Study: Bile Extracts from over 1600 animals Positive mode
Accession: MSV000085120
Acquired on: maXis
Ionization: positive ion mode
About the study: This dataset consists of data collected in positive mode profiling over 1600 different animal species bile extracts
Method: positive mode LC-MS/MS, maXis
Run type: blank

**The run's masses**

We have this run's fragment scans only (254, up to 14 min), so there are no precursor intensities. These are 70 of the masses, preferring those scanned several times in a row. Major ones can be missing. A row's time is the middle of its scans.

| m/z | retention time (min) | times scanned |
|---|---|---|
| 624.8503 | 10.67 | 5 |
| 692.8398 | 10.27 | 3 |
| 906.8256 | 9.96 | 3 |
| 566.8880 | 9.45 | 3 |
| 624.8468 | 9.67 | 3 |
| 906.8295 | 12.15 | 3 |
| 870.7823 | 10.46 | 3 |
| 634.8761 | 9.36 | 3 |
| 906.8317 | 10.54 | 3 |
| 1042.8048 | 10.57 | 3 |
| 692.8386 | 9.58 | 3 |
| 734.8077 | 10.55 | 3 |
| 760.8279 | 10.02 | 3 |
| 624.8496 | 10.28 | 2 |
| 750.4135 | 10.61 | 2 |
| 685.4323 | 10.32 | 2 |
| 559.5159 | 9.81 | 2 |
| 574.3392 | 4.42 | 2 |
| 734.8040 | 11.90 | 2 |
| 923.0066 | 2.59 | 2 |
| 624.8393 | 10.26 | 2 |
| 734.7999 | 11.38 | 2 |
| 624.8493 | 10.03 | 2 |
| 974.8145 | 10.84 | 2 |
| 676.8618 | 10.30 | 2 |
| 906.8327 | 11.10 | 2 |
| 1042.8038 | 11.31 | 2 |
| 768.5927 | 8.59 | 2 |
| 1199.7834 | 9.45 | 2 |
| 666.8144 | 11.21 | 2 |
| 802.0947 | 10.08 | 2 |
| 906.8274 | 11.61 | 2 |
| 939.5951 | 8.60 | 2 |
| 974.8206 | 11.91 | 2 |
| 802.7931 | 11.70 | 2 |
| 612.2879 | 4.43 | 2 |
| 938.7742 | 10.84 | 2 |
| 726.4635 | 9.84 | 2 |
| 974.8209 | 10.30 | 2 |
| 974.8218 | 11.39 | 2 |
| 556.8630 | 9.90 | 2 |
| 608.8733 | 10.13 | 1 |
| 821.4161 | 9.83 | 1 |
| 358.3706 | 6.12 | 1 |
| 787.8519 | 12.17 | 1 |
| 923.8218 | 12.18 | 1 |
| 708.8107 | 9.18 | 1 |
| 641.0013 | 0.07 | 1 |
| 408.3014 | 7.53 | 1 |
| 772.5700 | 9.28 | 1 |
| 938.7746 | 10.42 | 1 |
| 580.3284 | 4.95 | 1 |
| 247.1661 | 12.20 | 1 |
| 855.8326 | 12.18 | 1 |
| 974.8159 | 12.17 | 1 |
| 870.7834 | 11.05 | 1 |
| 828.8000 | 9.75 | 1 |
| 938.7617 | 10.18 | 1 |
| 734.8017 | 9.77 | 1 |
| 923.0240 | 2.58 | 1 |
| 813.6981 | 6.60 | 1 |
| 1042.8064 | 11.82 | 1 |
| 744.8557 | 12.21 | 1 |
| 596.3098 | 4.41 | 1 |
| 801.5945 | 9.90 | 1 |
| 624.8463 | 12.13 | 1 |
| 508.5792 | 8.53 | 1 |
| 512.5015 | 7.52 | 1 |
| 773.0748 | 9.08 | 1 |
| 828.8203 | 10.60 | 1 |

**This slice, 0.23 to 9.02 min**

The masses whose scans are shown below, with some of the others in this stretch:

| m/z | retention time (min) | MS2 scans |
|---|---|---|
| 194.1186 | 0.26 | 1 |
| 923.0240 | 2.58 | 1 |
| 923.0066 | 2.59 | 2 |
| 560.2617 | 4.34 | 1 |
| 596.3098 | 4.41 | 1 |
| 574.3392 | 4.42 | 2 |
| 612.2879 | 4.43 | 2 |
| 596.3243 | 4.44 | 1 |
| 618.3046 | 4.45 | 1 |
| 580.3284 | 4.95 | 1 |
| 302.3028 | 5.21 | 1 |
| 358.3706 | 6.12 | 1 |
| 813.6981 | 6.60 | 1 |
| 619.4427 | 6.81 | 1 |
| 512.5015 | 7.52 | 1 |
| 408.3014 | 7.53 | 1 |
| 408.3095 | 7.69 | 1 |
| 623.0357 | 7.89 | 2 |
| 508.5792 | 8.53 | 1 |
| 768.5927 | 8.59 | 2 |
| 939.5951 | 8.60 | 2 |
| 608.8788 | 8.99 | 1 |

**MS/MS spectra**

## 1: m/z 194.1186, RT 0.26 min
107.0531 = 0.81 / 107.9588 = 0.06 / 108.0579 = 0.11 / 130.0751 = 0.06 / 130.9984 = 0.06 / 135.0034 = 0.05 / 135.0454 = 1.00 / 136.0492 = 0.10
Best ion formula, uncertain: C11H16NO2+. This scan alone may not settle the call. (p = 0.90).
Assigned peaks: m/z 135.0454 C8H7O2+ (loss of C3H9N)

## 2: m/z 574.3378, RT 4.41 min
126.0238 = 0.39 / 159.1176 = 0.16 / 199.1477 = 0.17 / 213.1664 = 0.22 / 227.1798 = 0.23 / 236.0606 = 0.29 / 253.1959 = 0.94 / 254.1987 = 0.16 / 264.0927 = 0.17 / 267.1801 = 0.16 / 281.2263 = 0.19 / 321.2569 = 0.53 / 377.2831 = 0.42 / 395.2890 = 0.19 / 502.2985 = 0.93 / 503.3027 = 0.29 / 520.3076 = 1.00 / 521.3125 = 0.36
[M+H]+ of C29H51NO8S; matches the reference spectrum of OC1CC2CC(O)CCC2(C)C2CC(O)C3(C)C(C(C)CCC(O)C(C)C(=O)NCCS(=O)(=O)O)CCC3C12.
Assigned peaks: m/z 520.3076 C29H46NO5S+ (loss of 3 H2O); m/z 502.2985 C29H44NO4S+; m/z 281.2263 C21H29+; m/z 227.1798 C17H23+; m/z 213.1664 C13H25S+; m/z 199.1477 C15H19+; m/z 159.1176 C12H15+

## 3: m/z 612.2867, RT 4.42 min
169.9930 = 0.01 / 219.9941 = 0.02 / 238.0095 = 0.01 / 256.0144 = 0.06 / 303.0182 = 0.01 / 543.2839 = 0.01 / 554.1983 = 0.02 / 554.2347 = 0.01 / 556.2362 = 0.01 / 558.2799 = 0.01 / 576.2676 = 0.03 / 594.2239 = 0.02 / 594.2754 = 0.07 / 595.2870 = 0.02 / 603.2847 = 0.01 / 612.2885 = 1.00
Ion C33H40F2N3O6+; neutral C33H39F2N3O6, RDBE 15; structure open.
Assigned peaks: m/z 612.2885 precursor; m/z 594.2754 C33H38F2N3O5+ (loss of H2O); m/z 576.2676 C33H36F2N3O4+ (loss of 2 H2O); m/z 554.2347 C31H34F2NO6+ (loss of C2H6N2)

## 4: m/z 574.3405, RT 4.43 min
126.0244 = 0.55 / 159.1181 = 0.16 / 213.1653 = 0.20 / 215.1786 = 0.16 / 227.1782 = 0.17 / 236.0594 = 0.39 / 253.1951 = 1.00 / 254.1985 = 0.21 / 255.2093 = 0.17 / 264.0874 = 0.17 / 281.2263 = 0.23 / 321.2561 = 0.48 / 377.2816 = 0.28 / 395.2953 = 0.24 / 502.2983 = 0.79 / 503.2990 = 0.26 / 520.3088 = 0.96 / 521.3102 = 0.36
[M+H]+ of C29H51NO8S; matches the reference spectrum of CC(CCC(O)C(C)C(=O)NCCS(=O)(=O)O)C1CCC2C3C(O)CC4CC(O)CCC4(C)C3CC(O)C12C.
Assigned peaks: m/z 520.3088 C29H46NO5S+ (loss of 3 H2O); m/z 502.2983 C29H44NO4S+; m/z 377.2816 C27H37O+; m/z 281.2263 C21H29+; m/z 255.2093 C19H27+; m/z 253.1951 C19H25+; m/z 236.0594 C8H14NO5S+; m/z 227.1782 C17H23+; m/z 215.1786 C16H23+; m/z 159.1181 C12H15+

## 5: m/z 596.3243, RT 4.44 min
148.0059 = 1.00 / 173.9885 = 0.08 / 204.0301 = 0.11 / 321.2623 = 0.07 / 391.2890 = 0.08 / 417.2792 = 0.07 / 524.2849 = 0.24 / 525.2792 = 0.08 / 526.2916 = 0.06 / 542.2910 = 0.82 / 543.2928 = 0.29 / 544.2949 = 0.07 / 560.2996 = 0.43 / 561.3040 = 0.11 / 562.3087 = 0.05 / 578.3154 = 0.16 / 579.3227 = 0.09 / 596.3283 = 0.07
Comes out with scan 2, and the two masses fit one molecule, C29H51NO8S, as [M+H]+ there and [M+Na]+ here. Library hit: CC(CCC(O)C(C)C(=O)NCCS(=O)(=O)O)C1CCC2C3C(O)CC4CC(O)CCC4(C)C3CC(O)C12C; C29H51NO8S; [M+Na]+.
Assigned peaks: m/z 596.3283 precursor; m/z 578.3154 C29H49NNaO7S+ (loss of H2O); m/z 148.0059 C4H6NO3S+

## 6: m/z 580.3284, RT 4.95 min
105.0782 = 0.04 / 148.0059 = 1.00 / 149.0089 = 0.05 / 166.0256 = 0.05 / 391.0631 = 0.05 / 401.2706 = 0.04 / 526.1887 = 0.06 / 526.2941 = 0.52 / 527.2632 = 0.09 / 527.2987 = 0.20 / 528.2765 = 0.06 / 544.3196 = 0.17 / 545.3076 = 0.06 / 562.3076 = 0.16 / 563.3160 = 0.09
C29H51NNaO7S+; most likely C29H51NO7S as [M+Na]+. No structure assigned. (p = 0.94).
Assigned peaks: m/z 148.0059 C4H6NO3S+

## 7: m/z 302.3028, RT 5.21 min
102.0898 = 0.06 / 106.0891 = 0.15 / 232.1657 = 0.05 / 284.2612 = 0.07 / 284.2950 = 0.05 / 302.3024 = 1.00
Ion formula C18H40NO2+; adduct and structure open.

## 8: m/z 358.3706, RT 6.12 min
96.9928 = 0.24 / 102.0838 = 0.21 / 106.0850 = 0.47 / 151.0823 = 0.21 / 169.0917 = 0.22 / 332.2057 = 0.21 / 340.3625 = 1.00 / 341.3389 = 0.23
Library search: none. No formula scored well. Mass differences fit H2O to 340.3625.

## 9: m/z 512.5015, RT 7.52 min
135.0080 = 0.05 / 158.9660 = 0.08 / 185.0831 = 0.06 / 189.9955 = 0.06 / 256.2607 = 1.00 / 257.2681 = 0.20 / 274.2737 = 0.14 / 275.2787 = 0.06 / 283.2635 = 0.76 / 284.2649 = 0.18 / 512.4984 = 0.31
Ion formula C32H66NO3+; adduct and structure open. (p = 0.99).
Assigned peaks: m/z 512.4984 precursor; m/z 283.2635 C18H35O2+; m/z 274.2737 C16H36NO2+; m/z 256.2607 C16H34NO+

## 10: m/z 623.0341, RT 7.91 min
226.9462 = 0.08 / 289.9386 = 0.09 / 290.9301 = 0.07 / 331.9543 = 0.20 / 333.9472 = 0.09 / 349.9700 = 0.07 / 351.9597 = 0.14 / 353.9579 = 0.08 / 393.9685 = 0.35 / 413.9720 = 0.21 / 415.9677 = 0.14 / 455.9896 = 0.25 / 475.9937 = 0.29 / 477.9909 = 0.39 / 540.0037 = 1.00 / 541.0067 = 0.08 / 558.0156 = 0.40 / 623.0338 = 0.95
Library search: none. Tentative formulas, best first: C22H23O17S2+, score 0.10.

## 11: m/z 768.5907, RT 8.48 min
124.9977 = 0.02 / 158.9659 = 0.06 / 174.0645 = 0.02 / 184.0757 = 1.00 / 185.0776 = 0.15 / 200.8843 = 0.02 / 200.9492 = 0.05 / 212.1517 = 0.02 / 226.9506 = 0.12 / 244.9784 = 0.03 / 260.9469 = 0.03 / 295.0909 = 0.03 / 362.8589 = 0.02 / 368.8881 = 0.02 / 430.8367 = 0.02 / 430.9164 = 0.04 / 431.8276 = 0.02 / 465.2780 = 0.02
Best ion formula, uncertain: C42H84NNaO7P+. This scan alone may not settle the call. (p = 0.72).
Assigned peaks: m/z 184.0757 C12H10NO+

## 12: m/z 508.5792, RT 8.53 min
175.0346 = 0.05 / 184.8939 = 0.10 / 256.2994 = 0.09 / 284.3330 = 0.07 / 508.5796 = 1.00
Best ion formula, uncertain: C35H74N+. (p = 0.90).
Ranked candidates for C35H73N [M+H]+: N-hexadecyl-N-methyloctadecan-1-amine, CCCCCCCCCCCCCCCCCCN(C)CCCCCCCCCCCCCCCC (0.33); other (0.67)
Assigned peaks: m/z 508.5796 precursor; m/z 284.3330 C19H42N+; m/z 256.2994 C17H38N+

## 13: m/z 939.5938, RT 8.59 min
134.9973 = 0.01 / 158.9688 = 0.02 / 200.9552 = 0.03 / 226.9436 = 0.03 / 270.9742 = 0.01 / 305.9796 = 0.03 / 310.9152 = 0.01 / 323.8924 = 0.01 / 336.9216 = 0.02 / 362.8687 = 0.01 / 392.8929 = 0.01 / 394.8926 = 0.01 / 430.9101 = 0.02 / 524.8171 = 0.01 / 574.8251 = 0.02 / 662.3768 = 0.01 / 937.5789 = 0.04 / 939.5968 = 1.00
Best ion formula, uncertain: C51H88O13P+. This scan alone may not settle the call.

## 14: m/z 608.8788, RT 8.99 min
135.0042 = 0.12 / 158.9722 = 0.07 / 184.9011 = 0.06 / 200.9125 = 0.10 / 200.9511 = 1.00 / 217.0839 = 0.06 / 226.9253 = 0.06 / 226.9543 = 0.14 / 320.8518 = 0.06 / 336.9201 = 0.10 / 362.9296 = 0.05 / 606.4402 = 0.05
Likely inorganic or metal-containing ion. (p = 0.80)

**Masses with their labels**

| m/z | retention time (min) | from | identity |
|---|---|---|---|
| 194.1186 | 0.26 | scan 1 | tentatively C11H16NO2+ |
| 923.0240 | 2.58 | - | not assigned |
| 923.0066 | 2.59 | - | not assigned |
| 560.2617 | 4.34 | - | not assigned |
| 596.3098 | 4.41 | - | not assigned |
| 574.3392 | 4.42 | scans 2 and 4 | putatively CC(CCC(O)C(C)C(=O)NCCS(=O)(=O)O)C1CCC2C3C(O)CC4CC(O)CCC4(C)C3CC(O)C12C, C29H51NO8S [M+H]+ |
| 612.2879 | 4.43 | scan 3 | C33H40F2N3O6+ |
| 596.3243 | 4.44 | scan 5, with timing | probably [M+Na]+ of the molecule that gives 574.3392 (C29H51NO8S) |
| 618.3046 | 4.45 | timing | probably [M+2Na-H]+ of the molecule that gives 574.3392 (C29H51NO8S) |
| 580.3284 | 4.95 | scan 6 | probably C29H51NO7S [M+Na]+ |
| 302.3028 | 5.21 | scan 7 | probably C18H40NO2+ |
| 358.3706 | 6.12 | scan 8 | not assigned |
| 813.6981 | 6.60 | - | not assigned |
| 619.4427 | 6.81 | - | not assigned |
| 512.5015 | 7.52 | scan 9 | C32H66NO3+ |
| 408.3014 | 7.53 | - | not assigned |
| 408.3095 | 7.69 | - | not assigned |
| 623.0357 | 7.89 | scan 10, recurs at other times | not assigned (perhaps background, or a peak's tail) |
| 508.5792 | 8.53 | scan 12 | tentatively C35H74N+ |
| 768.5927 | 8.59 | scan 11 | tentatively C42H84NNaO7P+ |
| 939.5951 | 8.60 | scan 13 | tentatively C51H88O13P+ |
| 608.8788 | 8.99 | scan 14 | probably an inorganic or metal-containing ion |

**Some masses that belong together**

- At 4.42 min, 3 masses probably come from one molecule, putatively CC(CCC(O)C(C)C(=O)NCCS(=O)(=O)O)C1CCC2C3C(O)CC4CC(O)CCC4(C)C3CC(O)C12C (C29H51NO8S): 574.3392 [M+H]+, 596.3243 [M+Na]+ and 618.3046 [M+2Na-H]+.